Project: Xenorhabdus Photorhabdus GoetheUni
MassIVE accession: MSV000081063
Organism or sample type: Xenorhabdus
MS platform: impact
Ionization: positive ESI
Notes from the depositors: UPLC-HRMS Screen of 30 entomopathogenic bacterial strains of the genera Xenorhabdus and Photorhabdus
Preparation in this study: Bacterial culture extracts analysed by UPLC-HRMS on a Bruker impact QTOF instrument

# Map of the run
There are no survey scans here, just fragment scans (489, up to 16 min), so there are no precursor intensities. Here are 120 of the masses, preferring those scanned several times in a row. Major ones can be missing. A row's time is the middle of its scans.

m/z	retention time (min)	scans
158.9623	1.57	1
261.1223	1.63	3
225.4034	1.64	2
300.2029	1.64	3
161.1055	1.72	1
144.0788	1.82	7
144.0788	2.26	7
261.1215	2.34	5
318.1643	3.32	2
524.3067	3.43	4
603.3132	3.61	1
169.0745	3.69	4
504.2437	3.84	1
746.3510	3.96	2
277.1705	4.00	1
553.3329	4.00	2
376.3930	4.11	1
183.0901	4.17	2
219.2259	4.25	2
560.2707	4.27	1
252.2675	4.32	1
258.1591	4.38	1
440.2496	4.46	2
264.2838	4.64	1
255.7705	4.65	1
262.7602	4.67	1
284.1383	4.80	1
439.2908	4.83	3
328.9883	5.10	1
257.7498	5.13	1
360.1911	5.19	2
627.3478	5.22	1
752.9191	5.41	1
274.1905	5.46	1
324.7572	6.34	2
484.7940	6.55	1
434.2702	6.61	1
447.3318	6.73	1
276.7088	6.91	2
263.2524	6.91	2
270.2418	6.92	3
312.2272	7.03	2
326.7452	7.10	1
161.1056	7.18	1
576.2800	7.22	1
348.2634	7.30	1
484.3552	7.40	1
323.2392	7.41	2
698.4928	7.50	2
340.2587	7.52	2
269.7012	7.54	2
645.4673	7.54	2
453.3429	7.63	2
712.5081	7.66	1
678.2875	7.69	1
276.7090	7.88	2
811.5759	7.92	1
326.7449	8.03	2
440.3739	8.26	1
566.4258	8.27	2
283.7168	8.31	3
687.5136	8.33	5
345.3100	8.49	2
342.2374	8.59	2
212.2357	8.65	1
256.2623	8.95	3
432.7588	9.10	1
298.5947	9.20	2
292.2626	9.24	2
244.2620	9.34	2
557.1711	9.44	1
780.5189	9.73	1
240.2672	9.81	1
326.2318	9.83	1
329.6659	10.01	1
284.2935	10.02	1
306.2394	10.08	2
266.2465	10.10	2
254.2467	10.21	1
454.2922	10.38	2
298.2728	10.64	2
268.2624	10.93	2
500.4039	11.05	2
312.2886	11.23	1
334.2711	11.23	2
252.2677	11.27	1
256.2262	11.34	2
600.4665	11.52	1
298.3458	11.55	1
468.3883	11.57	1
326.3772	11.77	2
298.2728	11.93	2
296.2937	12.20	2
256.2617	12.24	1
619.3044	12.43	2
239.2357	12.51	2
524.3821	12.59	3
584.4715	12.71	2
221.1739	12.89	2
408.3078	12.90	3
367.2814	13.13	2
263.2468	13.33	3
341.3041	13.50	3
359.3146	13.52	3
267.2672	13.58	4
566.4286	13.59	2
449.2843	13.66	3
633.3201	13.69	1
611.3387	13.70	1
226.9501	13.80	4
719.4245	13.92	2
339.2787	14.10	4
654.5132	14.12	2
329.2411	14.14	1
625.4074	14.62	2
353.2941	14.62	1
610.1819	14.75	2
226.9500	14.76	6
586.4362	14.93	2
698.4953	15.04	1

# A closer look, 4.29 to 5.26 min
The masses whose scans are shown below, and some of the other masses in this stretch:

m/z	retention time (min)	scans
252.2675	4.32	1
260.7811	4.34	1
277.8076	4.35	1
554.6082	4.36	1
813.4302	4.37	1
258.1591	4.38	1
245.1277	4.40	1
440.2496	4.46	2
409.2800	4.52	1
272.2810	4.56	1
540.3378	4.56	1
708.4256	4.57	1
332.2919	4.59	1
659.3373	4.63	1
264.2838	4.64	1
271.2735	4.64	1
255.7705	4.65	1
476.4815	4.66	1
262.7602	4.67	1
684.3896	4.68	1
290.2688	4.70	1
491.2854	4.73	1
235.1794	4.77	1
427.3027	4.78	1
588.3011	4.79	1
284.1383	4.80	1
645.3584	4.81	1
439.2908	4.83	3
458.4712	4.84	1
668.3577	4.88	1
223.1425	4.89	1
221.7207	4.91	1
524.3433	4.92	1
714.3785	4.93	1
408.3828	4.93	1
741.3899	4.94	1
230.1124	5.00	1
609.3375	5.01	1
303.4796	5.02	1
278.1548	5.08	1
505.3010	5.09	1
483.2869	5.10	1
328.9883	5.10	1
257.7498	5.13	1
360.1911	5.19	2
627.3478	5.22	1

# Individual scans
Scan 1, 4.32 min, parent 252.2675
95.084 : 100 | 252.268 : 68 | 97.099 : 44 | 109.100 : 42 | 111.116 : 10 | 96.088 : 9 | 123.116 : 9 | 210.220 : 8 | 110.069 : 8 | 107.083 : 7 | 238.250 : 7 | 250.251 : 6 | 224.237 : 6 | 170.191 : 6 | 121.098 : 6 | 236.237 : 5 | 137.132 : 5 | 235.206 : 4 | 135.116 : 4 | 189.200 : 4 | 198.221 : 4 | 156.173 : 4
Composition C17H34N+; not identified further.
Peak assignments:
252.268 = precursor
238.250 = C16H32N+
236.237 = C16H30N+
224.237 = C15H30N+
210.220 = C14H28N+
198.221 = C13H28N+
137.132 = C10H17+
135.116 = C10H15+
123.116 = C9H15+
121.098 = C9H13+
111.116 = C8H15+
109.100 = C8H13+
107.083 = C8H11+
97.099 = C7H13+
95.084 = C7H11+

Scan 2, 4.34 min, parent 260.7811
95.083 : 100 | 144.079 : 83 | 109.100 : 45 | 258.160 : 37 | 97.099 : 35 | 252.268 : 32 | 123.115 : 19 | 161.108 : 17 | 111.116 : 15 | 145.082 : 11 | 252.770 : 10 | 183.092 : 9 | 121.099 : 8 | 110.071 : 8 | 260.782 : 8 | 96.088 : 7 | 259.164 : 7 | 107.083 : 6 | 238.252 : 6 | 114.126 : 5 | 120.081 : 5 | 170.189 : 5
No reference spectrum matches. No confident formula.

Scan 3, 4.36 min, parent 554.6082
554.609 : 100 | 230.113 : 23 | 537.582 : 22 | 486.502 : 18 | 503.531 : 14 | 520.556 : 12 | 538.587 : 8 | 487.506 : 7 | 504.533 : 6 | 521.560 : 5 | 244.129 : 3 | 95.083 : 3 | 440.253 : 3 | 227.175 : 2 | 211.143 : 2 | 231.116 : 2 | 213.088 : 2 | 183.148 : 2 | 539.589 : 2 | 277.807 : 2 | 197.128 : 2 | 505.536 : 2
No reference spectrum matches. No confident formula. Neutral losses: NH3 to 537.582.

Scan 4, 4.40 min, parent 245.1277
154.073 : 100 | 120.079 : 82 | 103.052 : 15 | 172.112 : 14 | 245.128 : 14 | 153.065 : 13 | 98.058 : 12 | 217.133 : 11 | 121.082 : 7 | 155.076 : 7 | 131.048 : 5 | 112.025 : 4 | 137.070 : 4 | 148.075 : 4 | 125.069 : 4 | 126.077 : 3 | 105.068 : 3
Composition C14H17N2O2+; not identified further. Class: Carboxylic acids and derivatives.
Peak assignments:
245.128 = precursor
217.133 = C13H17N2O+
172.112 = C12H14N+
153.065 = C7H9N2O2+
137.070 = C7H9N2O+
131.048 = C9H7O+
120.079 = C8H10N+
103.052 = C8H7+
98.058 = C5H8NO+

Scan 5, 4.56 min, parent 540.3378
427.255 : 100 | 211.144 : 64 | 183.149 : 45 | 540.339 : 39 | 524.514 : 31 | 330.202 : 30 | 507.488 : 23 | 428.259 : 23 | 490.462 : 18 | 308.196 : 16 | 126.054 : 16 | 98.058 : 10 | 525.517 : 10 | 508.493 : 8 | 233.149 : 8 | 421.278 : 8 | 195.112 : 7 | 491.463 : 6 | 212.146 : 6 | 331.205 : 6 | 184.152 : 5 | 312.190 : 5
Likely formula C26H45N5O7 ([M+H]+, ion C26H46N5O7+). Class: Polypeptides.
Candidates for C26H45N5O7 [M+H]+, with the chance of each:
46% CCC(C)C(N)C(=O)N1CCCC1C(=O)N1CCCC1C(=O)NC(CC(C)C)C(=O)NC(C(=O)O)C(C)O
4% CCC(C)C(N)C(=O)N1CCCC1C(=O)N1CCCC1C(=O)NC(C(=O)NC(C(=O)O)C(C)O)C(C)CC (in silico)
3% CC(C)CC(N)C(=O)N1CCCC1C(=O)N1CCCC1C(=O)NC(CC(C)C)C(=O)NC(C(=O)O)C(C)O (in silico)
47% other
Peak assignments:
540.339 = precursor
421.278 = C22H37N4O4+
312.190 = C15H26N3O4+
308.196 = C16H26N3O3+
195.112 = C10H15N2O2+
183.149 = C10H19N2O+
126.054 = C6H8NO2+
98.058 = C5H8NO+

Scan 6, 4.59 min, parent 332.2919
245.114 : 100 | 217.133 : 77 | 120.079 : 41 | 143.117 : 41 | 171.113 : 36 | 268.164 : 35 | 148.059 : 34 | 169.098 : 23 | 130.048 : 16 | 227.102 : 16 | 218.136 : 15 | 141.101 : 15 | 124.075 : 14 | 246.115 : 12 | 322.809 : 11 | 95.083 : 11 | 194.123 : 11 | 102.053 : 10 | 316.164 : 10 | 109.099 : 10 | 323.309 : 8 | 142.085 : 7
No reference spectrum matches. No confident formula. Small ions: 102.053 C4H8NO2+.

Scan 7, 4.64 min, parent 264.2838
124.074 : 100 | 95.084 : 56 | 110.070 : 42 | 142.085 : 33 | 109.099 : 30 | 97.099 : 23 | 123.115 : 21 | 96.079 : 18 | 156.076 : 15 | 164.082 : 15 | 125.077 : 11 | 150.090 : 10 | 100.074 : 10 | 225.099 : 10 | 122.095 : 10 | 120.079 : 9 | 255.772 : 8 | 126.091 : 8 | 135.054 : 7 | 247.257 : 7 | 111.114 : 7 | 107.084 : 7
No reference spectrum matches. No confident formula.

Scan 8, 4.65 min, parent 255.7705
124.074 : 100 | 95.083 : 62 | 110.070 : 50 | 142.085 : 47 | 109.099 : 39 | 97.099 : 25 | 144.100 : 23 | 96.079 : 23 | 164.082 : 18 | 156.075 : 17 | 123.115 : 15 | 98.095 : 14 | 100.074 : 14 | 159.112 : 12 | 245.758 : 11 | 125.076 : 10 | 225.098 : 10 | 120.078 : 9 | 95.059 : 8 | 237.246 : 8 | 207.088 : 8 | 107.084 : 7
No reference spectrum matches. No confident formula.

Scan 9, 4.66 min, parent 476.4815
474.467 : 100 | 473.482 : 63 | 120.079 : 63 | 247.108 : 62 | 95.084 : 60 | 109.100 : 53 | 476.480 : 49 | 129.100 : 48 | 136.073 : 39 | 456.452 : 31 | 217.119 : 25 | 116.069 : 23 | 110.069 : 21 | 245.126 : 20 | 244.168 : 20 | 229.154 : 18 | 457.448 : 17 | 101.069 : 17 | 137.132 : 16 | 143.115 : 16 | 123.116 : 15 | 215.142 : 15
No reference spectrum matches. No confident formula. Small ions: 137.132 C10H17+, 116.069 C5H10NO2+, 101.069 C4H9N2O+.

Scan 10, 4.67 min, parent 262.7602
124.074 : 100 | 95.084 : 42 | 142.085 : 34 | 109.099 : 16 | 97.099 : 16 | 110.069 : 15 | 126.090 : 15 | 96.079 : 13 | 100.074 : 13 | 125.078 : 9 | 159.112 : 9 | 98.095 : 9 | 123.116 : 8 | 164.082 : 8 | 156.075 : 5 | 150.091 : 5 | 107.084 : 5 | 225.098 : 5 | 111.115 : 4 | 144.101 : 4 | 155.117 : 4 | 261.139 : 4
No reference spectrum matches. No confident formula.

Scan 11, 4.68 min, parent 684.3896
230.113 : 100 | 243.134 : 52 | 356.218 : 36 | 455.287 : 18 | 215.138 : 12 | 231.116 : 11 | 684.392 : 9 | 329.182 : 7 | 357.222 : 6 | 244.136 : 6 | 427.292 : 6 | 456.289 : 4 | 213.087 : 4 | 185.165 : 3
Likely formula C31H53N7O10 ([M+H]+, ion C31H54N7O10+). Class: Carboxylic acids and derivatives.
Peak assignments:
684.392 = precursor
215.138 = C10H19N2O3+

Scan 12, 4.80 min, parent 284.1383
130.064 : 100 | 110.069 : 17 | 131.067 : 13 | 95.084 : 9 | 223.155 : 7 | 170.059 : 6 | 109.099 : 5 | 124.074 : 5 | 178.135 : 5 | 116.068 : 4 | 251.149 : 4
Level 3: C16H17N3O2 | [M+H]+ | cyclo(L-Trp-L-Pro) or isomer | O=C1NC(Cc2c[nH]c3ccccc23)C(=O)N2CCCC12. Compound class: Carboxylic acids and derivatives.
Peak assignments:
170.059 = C11H8NO+
130.064 = C9H8N+

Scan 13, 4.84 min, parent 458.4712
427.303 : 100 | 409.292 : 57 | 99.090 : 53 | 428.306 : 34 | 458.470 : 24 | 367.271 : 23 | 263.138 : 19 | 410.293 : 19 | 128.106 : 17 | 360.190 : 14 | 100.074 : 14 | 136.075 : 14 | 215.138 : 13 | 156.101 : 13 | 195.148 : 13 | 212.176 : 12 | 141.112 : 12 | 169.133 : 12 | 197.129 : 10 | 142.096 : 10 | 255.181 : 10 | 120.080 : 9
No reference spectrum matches. No confident formula. Small ions: 99.090 C5H11N2+.

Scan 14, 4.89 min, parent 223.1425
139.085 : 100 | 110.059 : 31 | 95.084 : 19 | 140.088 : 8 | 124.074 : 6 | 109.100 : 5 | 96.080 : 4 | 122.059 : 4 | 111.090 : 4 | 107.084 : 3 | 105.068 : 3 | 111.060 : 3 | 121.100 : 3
Composition C12H19N2O2+; not identified further.
Peak assignments:
139.085 = C7H11N2O+
124.074 = C7H10NO+
110.059 = C6H8NO+
109.100 = C8H13+
95.084 = C7H11+

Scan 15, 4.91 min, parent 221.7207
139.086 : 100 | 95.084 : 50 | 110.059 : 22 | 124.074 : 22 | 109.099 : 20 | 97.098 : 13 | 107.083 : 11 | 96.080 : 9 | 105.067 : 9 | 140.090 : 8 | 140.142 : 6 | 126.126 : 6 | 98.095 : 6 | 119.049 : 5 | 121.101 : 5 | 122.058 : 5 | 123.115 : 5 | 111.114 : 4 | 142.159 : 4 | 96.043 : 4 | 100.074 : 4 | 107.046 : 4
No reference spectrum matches. No confident formula.

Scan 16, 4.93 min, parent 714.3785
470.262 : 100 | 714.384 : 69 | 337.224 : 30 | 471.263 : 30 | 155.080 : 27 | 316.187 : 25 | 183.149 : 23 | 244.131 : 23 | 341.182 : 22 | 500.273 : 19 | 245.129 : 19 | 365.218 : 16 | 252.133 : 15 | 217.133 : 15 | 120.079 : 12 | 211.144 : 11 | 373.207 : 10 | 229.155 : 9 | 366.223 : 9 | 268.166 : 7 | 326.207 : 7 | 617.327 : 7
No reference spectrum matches. No confident formula.

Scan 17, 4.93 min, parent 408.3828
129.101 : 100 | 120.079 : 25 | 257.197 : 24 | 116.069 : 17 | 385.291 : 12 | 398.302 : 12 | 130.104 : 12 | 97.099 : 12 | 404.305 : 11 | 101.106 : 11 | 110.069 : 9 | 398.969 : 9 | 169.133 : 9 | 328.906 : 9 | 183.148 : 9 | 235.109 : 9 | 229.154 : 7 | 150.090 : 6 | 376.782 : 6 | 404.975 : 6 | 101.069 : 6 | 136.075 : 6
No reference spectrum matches. No confident formula. Small ions: 116.069 C5H10NO2+, 101.106 C5H13N2+, 101.069 C4H9N2O+, 97.099 C7H13+.

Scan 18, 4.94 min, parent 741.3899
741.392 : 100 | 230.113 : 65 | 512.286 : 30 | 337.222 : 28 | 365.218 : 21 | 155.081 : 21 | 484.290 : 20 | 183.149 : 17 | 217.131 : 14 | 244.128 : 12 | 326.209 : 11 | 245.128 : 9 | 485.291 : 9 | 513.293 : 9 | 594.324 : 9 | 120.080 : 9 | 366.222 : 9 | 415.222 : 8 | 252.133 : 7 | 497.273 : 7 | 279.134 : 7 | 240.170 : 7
Likely formula C36H52N8O9 ([M+H]+, ion C36H53N8O9+).
Candidates for C36H52N8O9 [M+H]+, with the chance of each:
48% CCC(C)C(NC(=O)C1CCCN1C(=O)CNC(=O)C1CCCN1C(=O)C(N)Cc1ccccc1)C(=O)N1CCCC1C(=O)NC(CC(N)=O)C(=O)O
52% other
Peak assignments:
741.392 = precursor
252.133 = C12H18N3O3+
217.131 = C13H17N2O+
183.149 = C10H19N2O+
155.081 = C7H11N2O2+
120.080 = C8H10N+

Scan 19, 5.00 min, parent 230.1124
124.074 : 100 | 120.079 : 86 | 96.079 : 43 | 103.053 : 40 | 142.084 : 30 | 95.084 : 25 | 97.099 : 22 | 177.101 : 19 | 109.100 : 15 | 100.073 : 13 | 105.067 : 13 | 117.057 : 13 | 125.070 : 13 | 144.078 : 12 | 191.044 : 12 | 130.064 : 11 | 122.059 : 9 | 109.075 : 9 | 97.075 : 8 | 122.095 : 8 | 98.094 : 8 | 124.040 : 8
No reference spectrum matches. Tentative formulas, best first: C9H16N3O4+ 0.50. Small ions: 98.094 C6H12N+, 97.099 C7H13+.

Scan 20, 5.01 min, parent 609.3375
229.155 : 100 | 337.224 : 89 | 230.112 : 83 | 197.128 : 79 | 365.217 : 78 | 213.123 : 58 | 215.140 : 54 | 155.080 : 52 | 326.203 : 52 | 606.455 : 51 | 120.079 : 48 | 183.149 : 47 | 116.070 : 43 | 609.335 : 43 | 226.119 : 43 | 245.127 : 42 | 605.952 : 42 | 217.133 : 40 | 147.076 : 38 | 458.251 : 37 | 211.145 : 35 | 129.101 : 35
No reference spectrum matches. No confident formula. Small ions: 116.070 C5H10NO2+.

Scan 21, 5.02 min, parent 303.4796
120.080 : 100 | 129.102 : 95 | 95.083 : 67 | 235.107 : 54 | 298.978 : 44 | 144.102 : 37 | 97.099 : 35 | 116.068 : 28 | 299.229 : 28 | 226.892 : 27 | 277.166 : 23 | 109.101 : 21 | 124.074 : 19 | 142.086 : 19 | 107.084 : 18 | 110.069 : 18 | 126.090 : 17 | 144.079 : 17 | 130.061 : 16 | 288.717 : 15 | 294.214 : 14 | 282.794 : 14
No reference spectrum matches. No confident formula. Small ions: 97.099 C7H13+.

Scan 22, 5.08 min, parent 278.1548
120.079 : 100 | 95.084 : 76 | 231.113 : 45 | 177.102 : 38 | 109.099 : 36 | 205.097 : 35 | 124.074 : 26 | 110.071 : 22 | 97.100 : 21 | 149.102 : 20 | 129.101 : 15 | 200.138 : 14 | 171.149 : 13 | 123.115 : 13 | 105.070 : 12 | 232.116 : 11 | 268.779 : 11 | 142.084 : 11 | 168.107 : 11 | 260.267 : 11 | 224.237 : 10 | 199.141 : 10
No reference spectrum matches. Tentative formulas, best first: C19H20NO+ 0.43. Small ions: 97.100 C7H13+.

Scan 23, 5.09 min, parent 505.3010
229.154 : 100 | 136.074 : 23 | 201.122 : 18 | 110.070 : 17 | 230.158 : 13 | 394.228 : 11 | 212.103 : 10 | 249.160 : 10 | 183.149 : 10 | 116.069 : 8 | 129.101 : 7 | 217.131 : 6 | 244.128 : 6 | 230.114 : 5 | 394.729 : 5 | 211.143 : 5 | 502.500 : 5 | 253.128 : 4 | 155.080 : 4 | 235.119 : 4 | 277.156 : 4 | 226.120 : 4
Ion formula probably C26H41N4O6+.
Peak assignments:
394.228 = C20H32N3O5+
253.128 = C11H17N4O3+
244.128 = C10H18N3O4+
217.131 = C13H17N2O+
211.143 = C11H19N2O2+
201.122 = C9H17N2O3+
183.149 = C10H19N2O+
136.074 = C8H10NO+
129.101 = C6H13N2O+
116.069 = C5H10NO2+
110.070 = C5H8N3+

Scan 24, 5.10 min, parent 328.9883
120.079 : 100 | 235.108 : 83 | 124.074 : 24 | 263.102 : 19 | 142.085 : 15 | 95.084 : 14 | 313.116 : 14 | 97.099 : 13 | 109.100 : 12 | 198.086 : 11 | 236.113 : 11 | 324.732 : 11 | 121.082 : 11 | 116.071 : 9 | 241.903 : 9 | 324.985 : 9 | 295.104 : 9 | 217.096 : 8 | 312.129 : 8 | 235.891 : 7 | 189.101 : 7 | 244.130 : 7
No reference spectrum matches. No confident formula. Small ions: 116.071 C5H10NO2+, 97.099 C7H13+.

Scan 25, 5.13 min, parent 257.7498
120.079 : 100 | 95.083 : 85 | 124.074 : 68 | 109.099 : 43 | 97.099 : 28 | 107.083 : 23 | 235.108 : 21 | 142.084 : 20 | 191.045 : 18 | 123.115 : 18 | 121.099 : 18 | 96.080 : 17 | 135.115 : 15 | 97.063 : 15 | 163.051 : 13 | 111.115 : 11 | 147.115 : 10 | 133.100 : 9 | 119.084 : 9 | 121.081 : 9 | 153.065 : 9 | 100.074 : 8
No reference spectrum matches. No confident formula.

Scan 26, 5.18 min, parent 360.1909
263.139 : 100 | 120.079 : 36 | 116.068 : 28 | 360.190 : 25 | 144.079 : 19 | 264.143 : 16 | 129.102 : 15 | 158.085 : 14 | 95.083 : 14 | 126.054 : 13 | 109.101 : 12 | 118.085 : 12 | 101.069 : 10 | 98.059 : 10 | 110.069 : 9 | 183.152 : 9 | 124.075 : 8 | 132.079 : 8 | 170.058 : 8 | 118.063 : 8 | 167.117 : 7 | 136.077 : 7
Ion formula probably C19H26N3O4+.
Candidates for C19H25N3O4 [M+H]+, with the chance of each:
21% Pro-Pro-Phe, O=C(O)C(Cc1ccccc1)NC(=O)C1CCCN1C(=O)C1CCCN1
4% Phe-Pro-Pro, NC(Cc1ccccc1)C(=O)N1CCCC1C(=O)N1CCCC1C(=O)O
4% Pro-Phe-Pro, O=C(NC(Cc1ccccc1)C(=O)N1CCCC1C(=O)O)C1CCCN1
71% other
Peak assignments:
360.190 = precursor
170.058 = C11H8NO+
167.117 = C9H15N2O+
144.079 = C10H10N+
132.079 = C9H10N+
129.102 = C6H13N2O+
126.054 = C6H8NO2+
124.075 = C7H10NO+
120.079 = C8H10N+
118.085 = C5H12NO2+
118.063 = C8H8N+
116.068 = C5H10NO2+
110.069 = C5H8N3+
109.101 = C8H13+
101.069 = C4H9N2O+
98.059 = C5H8NO+
95.083 = C7H11+

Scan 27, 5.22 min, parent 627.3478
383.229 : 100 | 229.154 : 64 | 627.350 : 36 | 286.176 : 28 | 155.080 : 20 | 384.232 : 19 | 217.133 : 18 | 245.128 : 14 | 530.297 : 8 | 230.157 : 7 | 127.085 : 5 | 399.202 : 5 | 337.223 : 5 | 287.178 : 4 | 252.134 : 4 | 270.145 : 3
[M+H]+ of C32H46N6O7; probably Isoleucine, L-prolyl-phenylalanyl-prolylglycyl-prolyl-, CCC(C)C(NC(=O)C1CCCN1C(=O)CNC(=O)C1CCCN1C(=O)C(Cc1ccccc1)NC(=O)C1CCCN1)C(=O)O or a near isomer. Class: Polypeptides.
Peak assignments:
627.350 = precursor
530.297 = C27H40N5O6+
399.202 = C21H27N4O4+
217.133 = C13H17N2O+
155.080 = C7H11N2O2+
127.085 = C6H11N2O+

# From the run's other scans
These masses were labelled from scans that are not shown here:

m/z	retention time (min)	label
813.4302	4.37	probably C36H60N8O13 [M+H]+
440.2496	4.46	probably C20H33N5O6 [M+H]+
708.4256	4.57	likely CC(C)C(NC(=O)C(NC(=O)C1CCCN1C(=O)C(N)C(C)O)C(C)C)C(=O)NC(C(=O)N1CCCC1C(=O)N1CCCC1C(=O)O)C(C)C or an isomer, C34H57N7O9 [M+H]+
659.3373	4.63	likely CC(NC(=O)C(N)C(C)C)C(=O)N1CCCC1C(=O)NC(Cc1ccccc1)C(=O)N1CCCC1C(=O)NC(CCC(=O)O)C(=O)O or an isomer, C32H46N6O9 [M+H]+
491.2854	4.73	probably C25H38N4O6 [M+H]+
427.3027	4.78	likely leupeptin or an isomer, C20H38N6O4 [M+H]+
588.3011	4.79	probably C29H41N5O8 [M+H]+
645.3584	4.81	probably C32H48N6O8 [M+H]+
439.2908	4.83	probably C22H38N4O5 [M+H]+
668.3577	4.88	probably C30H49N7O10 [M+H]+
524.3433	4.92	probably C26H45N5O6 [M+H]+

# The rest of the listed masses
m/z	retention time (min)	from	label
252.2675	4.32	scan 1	C17H34N+
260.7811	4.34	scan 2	unknown
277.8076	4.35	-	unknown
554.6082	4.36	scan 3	unknown
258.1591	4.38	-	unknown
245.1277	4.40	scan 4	C14H17N2O2+
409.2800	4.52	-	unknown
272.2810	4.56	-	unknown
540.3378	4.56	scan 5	probably C26H45N5O7 [M+H]+
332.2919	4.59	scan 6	unknown
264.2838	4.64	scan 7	unknown
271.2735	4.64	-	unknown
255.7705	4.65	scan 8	unknown
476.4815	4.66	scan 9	unknown
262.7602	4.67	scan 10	unknown
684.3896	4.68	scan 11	probably C31H53N7O10 [M+H]+
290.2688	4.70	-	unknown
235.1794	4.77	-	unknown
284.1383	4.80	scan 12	tentatively cyclo(L-Trp-L-Pro) or an isomer, C16H17N3O2 [M+H]+
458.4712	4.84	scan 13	unknown
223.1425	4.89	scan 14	C12H19N2O2+
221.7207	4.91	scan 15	unknown
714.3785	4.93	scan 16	unknown
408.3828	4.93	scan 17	unknown
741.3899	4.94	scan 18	probably C36H52N8O9 [M+H]+
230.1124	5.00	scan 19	unknown
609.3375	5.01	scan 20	unknown
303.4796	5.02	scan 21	unknown
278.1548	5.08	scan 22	unknown
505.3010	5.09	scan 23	tentatively C26H41N4O6+
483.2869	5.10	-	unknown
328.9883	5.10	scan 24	unknown
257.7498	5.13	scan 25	unknown
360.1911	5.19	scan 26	tentatively C19H26N3O4+
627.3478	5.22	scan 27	likely Isoleucine, L-prolyl-phenylalanyl-prolylglycyl-prolyl- or an isomer, C32H46N6O7 [M+H]+